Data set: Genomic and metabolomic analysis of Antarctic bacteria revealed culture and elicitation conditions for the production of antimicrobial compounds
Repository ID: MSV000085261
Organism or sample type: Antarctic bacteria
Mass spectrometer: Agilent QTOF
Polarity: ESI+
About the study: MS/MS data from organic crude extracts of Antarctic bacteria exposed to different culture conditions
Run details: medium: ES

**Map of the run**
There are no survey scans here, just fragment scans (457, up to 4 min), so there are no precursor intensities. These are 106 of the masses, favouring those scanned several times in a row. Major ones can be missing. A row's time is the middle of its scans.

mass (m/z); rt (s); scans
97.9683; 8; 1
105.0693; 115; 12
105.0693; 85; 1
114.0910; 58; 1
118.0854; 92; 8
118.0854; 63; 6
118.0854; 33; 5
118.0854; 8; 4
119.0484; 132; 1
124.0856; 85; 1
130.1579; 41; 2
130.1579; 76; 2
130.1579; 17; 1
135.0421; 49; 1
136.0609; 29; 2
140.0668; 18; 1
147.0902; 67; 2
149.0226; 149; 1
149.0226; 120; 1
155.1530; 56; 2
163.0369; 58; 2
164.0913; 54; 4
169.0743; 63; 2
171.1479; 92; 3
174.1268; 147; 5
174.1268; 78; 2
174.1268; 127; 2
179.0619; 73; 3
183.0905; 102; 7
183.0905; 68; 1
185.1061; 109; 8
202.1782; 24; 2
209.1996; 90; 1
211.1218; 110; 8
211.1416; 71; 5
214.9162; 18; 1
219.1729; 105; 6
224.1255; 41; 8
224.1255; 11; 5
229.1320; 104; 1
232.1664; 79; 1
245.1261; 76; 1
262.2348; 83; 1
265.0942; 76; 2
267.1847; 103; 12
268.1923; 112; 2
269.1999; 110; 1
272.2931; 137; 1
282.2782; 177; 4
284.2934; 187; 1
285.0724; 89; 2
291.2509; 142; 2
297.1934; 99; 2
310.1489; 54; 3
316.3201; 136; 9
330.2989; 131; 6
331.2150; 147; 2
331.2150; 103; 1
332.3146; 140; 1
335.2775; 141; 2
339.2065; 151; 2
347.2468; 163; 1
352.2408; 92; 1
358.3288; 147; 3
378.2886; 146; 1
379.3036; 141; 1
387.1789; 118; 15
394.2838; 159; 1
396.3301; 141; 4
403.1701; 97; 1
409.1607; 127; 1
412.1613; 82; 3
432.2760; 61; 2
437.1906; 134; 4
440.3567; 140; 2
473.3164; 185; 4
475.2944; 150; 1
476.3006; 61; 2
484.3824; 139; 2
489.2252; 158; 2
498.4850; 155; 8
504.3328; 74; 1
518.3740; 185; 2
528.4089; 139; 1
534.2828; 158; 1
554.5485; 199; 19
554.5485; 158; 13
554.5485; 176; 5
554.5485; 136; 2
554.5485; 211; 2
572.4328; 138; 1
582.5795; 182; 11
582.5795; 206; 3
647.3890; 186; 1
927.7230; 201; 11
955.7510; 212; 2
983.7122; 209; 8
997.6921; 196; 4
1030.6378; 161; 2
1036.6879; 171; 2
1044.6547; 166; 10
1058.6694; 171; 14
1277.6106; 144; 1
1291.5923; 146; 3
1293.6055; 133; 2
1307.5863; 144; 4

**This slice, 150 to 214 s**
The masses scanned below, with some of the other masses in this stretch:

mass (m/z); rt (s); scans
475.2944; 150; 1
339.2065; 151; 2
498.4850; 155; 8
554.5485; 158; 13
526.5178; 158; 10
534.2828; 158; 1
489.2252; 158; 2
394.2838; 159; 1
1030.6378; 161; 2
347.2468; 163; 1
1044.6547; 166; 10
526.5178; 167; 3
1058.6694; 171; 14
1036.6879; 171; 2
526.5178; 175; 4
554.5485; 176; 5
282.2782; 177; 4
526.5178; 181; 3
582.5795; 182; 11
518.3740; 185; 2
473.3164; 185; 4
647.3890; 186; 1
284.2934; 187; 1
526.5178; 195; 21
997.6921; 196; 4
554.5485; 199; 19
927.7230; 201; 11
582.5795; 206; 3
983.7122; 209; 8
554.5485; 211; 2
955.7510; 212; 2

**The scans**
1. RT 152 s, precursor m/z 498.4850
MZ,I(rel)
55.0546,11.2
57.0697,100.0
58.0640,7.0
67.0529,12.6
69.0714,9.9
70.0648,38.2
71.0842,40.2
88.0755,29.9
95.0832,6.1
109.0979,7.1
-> Composition C31H64NO3+; not identified further.
Assigned peaks:
  m/z 71.0842 C5H11+
  m/z 67.0529 C5H7+
  m/z 57.0697 C4H9+
  m/z 55.0546 C4H7+

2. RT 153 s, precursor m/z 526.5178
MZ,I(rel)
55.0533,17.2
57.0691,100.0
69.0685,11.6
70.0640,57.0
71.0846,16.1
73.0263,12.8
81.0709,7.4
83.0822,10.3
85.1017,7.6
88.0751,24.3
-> Composition C33H68NO3+; not identified further.
Assigned peaks:
  m/z 85.1017 C6H13+
  m/z 81.0709 C6H9+
  m/z 71.0846 C5H11+
  m/z 69.0685 C5H9+
  m/z 57.0691 C4H9+
  m/z 55.0533 C4H7+

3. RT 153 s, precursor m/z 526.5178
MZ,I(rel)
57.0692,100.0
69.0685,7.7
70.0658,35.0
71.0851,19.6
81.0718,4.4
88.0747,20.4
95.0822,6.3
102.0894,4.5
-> Composition C33H68NO3+; not identified further.
Assigned peaks:
  m/z 71.0851 C5H11+
  m/z 69.0685 C5H9+
  m/z 57.0692 C4H9+

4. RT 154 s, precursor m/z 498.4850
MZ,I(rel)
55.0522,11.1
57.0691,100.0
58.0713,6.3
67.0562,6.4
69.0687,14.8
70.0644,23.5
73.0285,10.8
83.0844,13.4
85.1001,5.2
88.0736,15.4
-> Composition C31H64NO3+; not identified further.
Assigned peaks:
  m/z 85.1001 C6H13+
  m/z 83.0844 C6H11+
  m/z 73.0285 C3H5O2+
  m/z 69.0687 C5H9+
  m/z 57.0691 C4H9+

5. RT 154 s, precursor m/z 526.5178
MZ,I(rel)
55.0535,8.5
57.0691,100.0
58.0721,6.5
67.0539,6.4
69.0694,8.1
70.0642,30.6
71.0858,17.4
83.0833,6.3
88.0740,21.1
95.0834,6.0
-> Composition C33H68NO3+; not identified further.
Assigned peaks:
  m/z 71.0858 C5H11+
  m/z 69.0694 C5H9+
  m/z 67.0539 C5H7+
  m/z 57.0691 C4H9+
  m/z 55.0535 C4H7+

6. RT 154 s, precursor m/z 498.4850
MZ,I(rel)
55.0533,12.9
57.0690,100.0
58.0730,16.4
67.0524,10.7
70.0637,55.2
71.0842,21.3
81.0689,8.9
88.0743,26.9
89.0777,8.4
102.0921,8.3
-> Composition C31H64NO3+; not identified further.
Assigned peaks:
  m/z 81.0689 C6H9+
  m/z 71.0842 C5H11+
  m/z 67.0524 C5H7+
  m/z 57.0690 C4H9+
  m/z 55.0533 C4H7+

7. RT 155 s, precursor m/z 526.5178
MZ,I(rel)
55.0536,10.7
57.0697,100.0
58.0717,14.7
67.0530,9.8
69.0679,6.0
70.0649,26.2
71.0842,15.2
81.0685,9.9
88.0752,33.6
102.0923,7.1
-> Composition C33H68NO3+; not identified further.
Assigned peaks:
  m/z 81.0685 C6H9+
  m/z 71.0842 C5H11+
  m/z 67.0530 C5H7+
  m/z 57.0697 C4H9+
  m/z 55.0536 C4H7+

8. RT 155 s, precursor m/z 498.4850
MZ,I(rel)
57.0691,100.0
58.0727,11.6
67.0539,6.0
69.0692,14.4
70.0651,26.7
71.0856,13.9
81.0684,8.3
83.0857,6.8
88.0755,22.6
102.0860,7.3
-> Composition C31H64NO3+; not identified further.
Assigned peaks:
  m/z 83.0857 C6H11+
  m/z 81.0684 C6H9+
  m/z 71.0856 C5H11+
  m/z 69.0692 C5H9+
  m/z 67.0539 C5H7+
  m/z 57.0691 C4H9+

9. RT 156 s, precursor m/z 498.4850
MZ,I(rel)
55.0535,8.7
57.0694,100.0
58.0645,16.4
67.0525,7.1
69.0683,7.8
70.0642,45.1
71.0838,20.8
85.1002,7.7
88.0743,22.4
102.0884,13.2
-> Composition C31H64NO3+; not identified further.
Assigned peaks:
  m/z 85.1002 C6H13+
  m/z 71.0838 C5H11+
  m/z 69.0683 C5H9+
  m/z 67.0525 C5H7+
  m/z 57.0694 C4H9+
  m/z 55.0535 C4H7+

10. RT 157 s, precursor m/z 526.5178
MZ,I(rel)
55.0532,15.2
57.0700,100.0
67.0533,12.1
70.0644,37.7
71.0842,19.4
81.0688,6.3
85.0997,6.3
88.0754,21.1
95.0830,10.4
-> Composition C33H68NO3+; not identified further.
Assigned peaks:
  m/z 85.0997 C6H13+
  m/z 81.0688 C6H9+
  m/z 71.0842 C5H11+
  m/z 67.0533 C5H7+
  m/z 57.0700 C4H9+
  m/z 55.0532 C4H7+

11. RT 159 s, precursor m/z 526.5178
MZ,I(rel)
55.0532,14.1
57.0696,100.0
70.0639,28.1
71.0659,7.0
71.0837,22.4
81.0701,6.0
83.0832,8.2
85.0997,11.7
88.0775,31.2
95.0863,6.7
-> Composition C33H68NO3+; not identified further.
Assigned peaks:
  m/z 95.0863 C7H11+
  m/z 85.0997 C6H13+
  m/z 81.0701 C6H9+
  m/z 71.0837 C5H11+
  m/z 57.0696 C4H9+
  m/z 55.0532 C4H7+

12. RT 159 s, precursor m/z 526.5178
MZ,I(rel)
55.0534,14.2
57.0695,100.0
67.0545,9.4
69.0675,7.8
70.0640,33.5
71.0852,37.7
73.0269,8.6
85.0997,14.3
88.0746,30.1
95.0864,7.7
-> Composition C33H68NO3+; not identified further.
Assigned peaks:
  m/z 95.0864 C7H11+
  m/z 85.0997 C6H13+
  m/z 73.0269 C3H5O2+
  m/z 71.0852 C5H11+
  m/z 67.0545 C5H7+
  m/z 57.0695 C4H9+
  m/z 55.0534 C4H7+

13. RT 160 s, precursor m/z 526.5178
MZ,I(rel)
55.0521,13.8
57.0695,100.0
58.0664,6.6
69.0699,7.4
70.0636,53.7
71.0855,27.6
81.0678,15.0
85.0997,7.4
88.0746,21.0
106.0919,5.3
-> Composition C33H68NO3+; not identified further.
Assigned peaks:
  m/z 85.0997 C6H13+
  m/z 71.0855 C5H11+
  m/z 69.0699 C5H9+
  m/z 57.0695 C4H9+

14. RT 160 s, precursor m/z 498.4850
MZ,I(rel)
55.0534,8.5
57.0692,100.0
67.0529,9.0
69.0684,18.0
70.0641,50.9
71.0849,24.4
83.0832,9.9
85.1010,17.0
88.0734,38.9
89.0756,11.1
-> Composition C31H64NO3+; not identified further.
Assigned peaks:
  m/z 85.1010 C6H13+
  m/z 71.0849 C5H11+
  m/z 69.0684 C5H9+
  m/z 67.0529 C5H7+
  m/z 57.0692 C4H9+
  m/z 55.0534 C4H7+

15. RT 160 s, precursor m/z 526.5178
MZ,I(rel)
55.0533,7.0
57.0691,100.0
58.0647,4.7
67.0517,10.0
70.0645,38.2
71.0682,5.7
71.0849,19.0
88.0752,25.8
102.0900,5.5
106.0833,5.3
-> Composition C33H68NO3+; not identified further.
Assigned peaks:
  m/z 71.0849 C5H11+
  m/z 57.0691 C4H9+
  m/z 55.0533 C4H7+

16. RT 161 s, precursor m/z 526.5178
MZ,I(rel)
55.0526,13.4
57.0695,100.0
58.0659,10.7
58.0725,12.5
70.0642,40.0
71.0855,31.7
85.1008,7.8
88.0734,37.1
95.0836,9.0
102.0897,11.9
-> Composition C33H68NO3+; not identified further.
Assigned peaks:
  m/z 95.0836 C7H11+
  m/z 85.1008 C6H13+
  m/z 71.0855 C5H11+
  m/z 57.0695 C4H9+
  m/z 55.0526 C4H7+

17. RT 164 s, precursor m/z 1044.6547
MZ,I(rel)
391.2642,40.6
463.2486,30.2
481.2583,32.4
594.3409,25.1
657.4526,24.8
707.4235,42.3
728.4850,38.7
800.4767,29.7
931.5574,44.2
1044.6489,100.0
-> C52H91N7NaO13+; most likely C52H91N7O13 as [M+Na]+. No structure assigned. Likely class: Peptidomimetics.
Ranked candidates for C52H91N7O13 [M+Na]+:
  CCC(C)C1NC(=O)C(CC(C)C)NC(=O)C(CC(=O)O)NC(=O)C(C(C)C)NC(=O)C(CC(C)C)NC(=O)C(CC(C)C)NC(=O)C(CCC(=O)O)NC(=O)CC(CCCCCCCCC(C)C)OC1=O (0.09)
  CCC(C)CCCCCCCC1CC(=O)NC(CCC(=O)O)C(=O)NC(CC(C)C)C(=O)NC(CC(C)C)C(=O)NC(C(C)C)C(=O)NC(CC(=O)O)C(=O)NC(CC(C)C)C(=O)NC(CC(C)C)C(=O)O1 (0.06)
  Surfactin B, CC(C)CCCCCCCCC1CC(=O)NC(CCC(=O)O)C(=O)NC(CC(C)C)C(=O)NC(CC(C)C)C(=O)NC(C(C)C)C(=O)NC(CC(=O)O)C(=O)NC(CC(C)C)C(=O)NC(CC(C)C)C(=O)O1 (0.04)
  other (0.81)

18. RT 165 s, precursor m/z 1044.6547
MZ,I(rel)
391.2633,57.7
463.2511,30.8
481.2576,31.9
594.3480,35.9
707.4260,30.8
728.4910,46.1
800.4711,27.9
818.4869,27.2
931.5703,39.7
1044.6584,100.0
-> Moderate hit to Surfactin B, CC(C)CCCCCCCCC1CC(=O)NC(CCC(=O)O)C(=O)NC(CC(C)C)C(=O)NC(CC(C)C)C(=O)NC(C(C)C)C(=O)NC(CC(=O)O)C(=O)NC(CC(C)C)C(=O)NC(CC(C)C)C(=O)O1; C52H91N7O13 as [M+Na]+. The formula is firmer than the structure. Branching and double-bond position are not determined by this spectrum. Belongs to Organic acids and derivatives / Peptidomimetics.

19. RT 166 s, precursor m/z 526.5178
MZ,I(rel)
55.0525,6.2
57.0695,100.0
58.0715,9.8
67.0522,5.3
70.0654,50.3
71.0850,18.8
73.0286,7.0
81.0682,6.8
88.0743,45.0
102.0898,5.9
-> Composition C33H68NO3+; not identified further.
Assigned peaks:
  m/z 81.0682 C6H9+
  m/z 73.0286 C3H5O2+
  m/z 71.0850 C5H11+
  m/z 57.0695 C4H9+
  m/z 55.0525 C4H7+

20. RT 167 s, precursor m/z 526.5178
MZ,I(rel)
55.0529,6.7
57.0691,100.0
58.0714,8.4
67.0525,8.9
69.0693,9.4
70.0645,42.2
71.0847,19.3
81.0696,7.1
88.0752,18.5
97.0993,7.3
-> Composition C33H68NO3+; not identified further.
Assigned peaks:
  m/z 97.0993 C7H13+
  m/z 81.0696 C6H9+
  m/z 71.0847 C5H11+
  m/z 69.0693 C5H9+
  m/z 67.0525 C5H7+
  m/z 57.0691 C4H9+
  m/z 55.0529 C4H7+

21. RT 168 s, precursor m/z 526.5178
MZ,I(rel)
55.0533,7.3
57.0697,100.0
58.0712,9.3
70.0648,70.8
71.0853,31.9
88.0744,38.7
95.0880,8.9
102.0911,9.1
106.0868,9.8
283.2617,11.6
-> Composition C33H68NO3+; not identified further.
Assigned peaks:
  m/z 283.2617 C18H35O2+
  m/z 71.0853 C5H11+
  m/z 57.0697 C4H9+
  m/z 55.0533 C4H7+

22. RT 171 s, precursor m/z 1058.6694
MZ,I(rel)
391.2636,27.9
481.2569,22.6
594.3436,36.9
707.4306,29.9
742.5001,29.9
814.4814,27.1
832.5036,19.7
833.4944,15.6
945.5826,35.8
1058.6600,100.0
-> C53H93N7NaO13+; most likely C53H93N7O13 as [M+Na]+. No structure assigned. Likely class: Peptidomimetics.

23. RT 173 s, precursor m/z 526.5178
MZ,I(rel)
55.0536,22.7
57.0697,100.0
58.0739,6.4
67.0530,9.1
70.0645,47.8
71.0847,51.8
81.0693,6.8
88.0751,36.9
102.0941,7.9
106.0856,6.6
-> Composition C33H68NO3+; not identified further.
Assigned peaks:
  m/z 81.0693 C6H9+
  m/z 71.0847 C5H11+
  m/z 67.0530 C5H7+
  m/z 57.0697 C4H9+
  m/z 55.0536 C4H7+

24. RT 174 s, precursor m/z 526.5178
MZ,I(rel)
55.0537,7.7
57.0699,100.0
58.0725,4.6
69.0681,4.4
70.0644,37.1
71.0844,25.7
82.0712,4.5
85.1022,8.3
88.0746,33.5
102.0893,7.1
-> Composition C33H68NO3+; not identified further.
Assigned peaks:
  m/z 85.1022 C6H13+
  m/z 71.0844 C5H11+
  m/z 69.0681 C5H9+
  m/z 57.0699 C4H9+
  m/z 55.0537 C4H7+

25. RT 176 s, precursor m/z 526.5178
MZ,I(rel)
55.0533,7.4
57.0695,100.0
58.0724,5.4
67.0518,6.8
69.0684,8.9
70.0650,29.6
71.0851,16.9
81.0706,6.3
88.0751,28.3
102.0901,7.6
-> Composition C33H68NO3+; not identified further.
Assigned peaks:
  m/z 81.0706 C6H9+
  m/z 71.0851 C5H11+
  m/z 69.0684 C5H9+
  m/z 57.0695 C4H9+
  m/z 55.0533 C4H7+

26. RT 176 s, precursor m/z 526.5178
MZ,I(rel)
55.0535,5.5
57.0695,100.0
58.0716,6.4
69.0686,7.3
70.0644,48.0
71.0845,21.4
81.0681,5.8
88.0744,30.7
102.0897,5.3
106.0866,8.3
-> Composition C33H68NO3+; not identified further.
Assigned peaks:
  m/z 81.0681 C6H9+
  m/z 71.0845 C5H11+
  m/z 69.0686 C5H9+
  m/z 57.0695 C4H9+
  m/z 55.0535 C4H7+

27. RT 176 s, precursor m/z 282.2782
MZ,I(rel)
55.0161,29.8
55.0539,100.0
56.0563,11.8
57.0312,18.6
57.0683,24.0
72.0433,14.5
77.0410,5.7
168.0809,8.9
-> Composition C18H36NO+; not identified further. Likely class: Fatty Acyls. May be an in-source fragment.
Assigned peaks:
  m/z 72.0433 C3H6NO+
  m/z 57.0683 C4H9+
  m/z 55.0539 C4H7+
  m/z 55.0161 C3H3O+

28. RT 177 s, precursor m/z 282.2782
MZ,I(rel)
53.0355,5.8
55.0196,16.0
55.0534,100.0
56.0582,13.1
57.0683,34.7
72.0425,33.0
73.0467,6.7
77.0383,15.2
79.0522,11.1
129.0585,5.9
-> Composition C18H36NO+; not identified further. Likely class: Fatty Acyls. May be an in-source fragment.
Assigned peaks:
  m/z 77.0383 C6H5+
  m/z 57.0683 C4H9+
  m/z 55.0534 C4H7+

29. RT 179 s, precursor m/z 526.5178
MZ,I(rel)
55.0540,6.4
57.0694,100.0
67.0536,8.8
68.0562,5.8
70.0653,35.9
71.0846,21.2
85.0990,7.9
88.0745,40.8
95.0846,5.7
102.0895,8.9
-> Composition C33H68NO3+; not identified further.
Assigned peaks:
  m/z 95.0846 C7H11+
  m/z 71.0846 C5H11+
  m/z 67.0536 C5H7+
  m/z 57.0694 C4H9+
  m/z 55.0540 C4H7+

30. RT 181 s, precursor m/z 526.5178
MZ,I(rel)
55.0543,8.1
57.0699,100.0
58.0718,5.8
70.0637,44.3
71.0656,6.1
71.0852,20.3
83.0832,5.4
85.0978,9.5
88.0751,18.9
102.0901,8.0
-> Composition C33H68NO3+; not identified further.
Assigned peaks:
  m/z 71.0852 C5H11+
  m/z 57.0699 C4H9+
  m/z 55.0543 C4H7+

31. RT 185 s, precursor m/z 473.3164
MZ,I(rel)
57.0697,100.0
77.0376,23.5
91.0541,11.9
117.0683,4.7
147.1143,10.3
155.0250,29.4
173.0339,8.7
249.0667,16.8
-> Composition C29H46O3P+; not identified further. Likely class: Benzene and substituted derivatives.
Assigned peaks:
  m/z 173.0339 C7H10O3P+
  m/z 117.0683 C9H9+
  m/z 91.0541 C7H7+
  m/z 77.0376 C6H5+
  m/z 57.0697 C4H9+

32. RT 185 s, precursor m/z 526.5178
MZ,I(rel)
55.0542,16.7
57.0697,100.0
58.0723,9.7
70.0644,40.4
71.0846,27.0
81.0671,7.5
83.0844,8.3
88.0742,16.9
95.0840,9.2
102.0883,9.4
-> Composition C33H68NO3+; not identified further.
Assigned peaks:
  m/z 95.0840 C7H11+
  m/z 83.0844 C6H11+
  m/z 71.0846 C5H11+
  m/z 57.0697 C4H9+
  m/z 55.0542 C4H7+

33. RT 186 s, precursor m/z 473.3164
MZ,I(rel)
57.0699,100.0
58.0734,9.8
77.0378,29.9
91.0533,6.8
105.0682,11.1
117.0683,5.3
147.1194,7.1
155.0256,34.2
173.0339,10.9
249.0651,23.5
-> Composition C29H46O3P+; not identified further. Likely class: Benzene and substituted derivatives.
Assigned peaks:
  m/z 249.0651 C13H14O3P+
  m/z 173.0339 C7H10O3P+
  m/z 117.0683 C9H9+
  m/z 105.0682 C8H9+
  m/z 91.0533 C7H7+
  m/z 77.0378 C6H5+
  m/z 57.0699 C4H9+

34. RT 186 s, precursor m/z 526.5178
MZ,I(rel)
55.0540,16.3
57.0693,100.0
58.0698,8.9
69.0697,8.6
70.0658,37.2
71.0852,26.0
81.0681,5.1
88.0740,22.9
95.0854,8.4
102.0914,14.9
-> Composition C33H68NO3+; not identified further.
Assigned peaks:
  m/z 95.0854 C7H11+
  m/z 81.0681 C6H9+
  m/z 71.0852 C5H11+
  m/z 69.0697 C5H9+
  m/z 57.0693 C4H9+
  m/z 55.0540 C4H7+

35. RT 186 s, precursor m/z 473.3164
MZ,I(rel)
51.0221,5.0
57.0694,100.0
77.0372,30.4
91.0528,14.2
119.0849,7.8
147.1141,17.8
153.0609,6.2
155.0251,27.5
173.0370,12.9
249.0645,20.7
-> Composition C29H46O3P+; not identified further. Likely class: Benzene and substituted derivatives.
Assigned peaks:
  m/z 249.0645 C13H14O3P+
  m/z 119.0849 C9H11+
  m/z 91.0528 C7H7+
  m/z 77.0372 C6H5+
  m/z 57.0694 C4H9+
  m/z 51.0221 C4H3+

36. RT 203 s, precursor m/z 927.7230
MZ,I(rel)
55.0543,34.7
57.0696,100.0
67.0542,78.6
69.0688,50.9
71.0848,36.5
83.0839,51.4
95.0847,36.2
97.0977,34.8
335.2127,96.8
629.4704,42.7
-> Ion formula probably C55H100NaO9+.
Assigned peaks:
  m/z 95.0847 C7H11+
  m/z 83.0839 C6H11+
  m/z 71.0848 C5H11+
  m/z 69.0688 C5H9+
  m/z 67.0542 C5H7+
  m/z 57.0696 C4H9+
  m/z 55.0543 C4H7+

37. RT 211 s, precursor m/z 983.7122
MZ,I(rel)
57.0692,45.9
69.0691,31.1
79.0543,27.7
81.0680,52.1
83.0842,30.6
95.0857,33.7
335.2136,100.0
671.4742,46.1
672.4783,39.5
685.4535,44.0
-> Ion formula probably C57H100NaO11+. A better scan would help confirm this.
Assigned peaks:
  m/z 95.0857 C7H11+
  m/z 83.0842 C6H11+
  m/z 79.0543 C6H7+
  m/z 69.0691 C5H9+
  m/z 57.0692 C4H9+

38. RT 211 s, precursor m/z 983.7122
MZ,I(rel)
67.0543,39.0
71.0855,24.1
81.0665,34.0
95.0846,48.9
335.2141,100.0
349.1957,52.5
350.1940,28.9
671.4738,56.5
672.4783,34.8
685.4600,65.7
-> Composition C57H100NaO11+; not identified further. Likely class: Glycerolipids.
Assigned peaks:
  m/z 95.0846 C7H11+
  m/z 71.0855 C5H11+
  m/z 67.0543 C5H7+

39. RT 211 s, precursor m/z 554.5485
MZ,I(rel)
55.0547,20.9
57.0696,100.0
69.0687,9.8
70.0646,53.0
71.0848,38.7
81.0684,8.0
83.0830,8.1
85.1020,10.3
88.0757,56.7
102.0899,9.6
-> Ion formula probably C35H72NO3+.
Assigned peaks:
  m/z 85.1020 C6H13+
  m/z 81.0684 C6H9+
  m/z 71.0848 C5H11+
  m/z 69.0687 C5H9+
  m/z 57.0696 C4H9+
  m/z 55.0547 C4H7+

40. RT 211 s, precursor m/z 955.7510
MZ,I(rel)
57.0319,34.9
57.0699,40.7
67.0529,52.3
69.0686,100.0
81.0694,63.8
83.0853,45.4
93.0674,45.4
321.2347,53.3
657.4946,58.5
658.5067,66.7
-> Ion formula probably C57H104NaO9+.
Assigned peaks:
  m/z 83.0853 C6H11+
  m/z 81.0694 C6H9+
  m/z 69.0686 C5H9+
  m/z 57.0699 C4H9+
  m/z 57.0319 C3H5O+

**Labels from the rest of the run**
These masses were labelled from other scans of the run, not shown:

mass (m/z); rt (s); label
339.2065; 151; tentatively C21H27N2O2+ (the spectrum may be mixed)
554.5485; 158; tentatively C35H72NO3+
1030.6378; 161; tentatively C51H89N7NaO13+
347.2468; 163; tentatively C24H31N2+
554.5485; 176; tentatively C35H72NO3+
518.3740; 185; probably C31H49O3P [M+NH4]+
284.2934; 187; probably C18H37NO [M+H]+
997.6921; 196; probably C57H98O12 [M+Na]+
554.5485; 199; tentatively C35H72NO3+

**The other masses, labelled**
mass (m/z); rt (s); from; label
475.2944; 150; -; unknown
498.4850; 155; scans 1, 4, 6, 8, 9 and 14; C31H64NO3+
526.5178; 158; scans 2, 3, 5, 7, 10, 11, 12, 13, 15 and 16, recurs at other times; C33H68NO3+ (perhaps background, or a peak's tail)
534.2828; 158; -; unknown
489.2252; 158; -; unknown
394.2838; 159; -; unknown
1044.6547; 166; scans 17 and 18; tentatively Surfactin B or an isomer, C52H91N7O13 [M+Na]+
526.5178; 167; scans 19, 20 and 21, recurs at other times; C33H68NO3+ (perhaps background, or a peak's tail)
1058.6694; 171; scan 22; probably C53H93N7O13 [M+Na]+
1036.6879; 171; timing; probably [M+H]+ of the molecule that gives 1058.6694 (C53H93N7O13)
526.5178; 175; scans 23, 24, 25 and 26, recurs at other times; C33H68NO3+ (perhaps background, or a peak's tail)
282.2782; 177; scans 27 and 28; C18H36NO+
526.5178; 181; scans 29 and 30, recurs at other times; C33H68NO3+ (perhaps background, or a peak's tail)
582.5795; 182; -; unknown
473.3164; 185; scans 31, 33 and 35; C29H46O3P+
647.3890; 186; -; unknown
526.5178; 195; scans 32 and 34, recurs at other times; C33H68NO3+ (perhaps background, or a peak's tail)
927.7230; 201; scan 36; tentatively C55H100NaO9+
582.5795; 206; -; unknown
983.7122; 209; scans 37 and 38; tentatively C57H100NaO11+
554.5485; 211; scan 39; tentatively C35H72NO3+
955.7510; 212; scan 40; tentatively C57H104NaO9+

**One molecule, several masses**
- At 171 s, 2 masses probably come from one molecule, C53H93N7O13: 1058.6694 [M+Na]+ and 1036.6879 [M+H]+.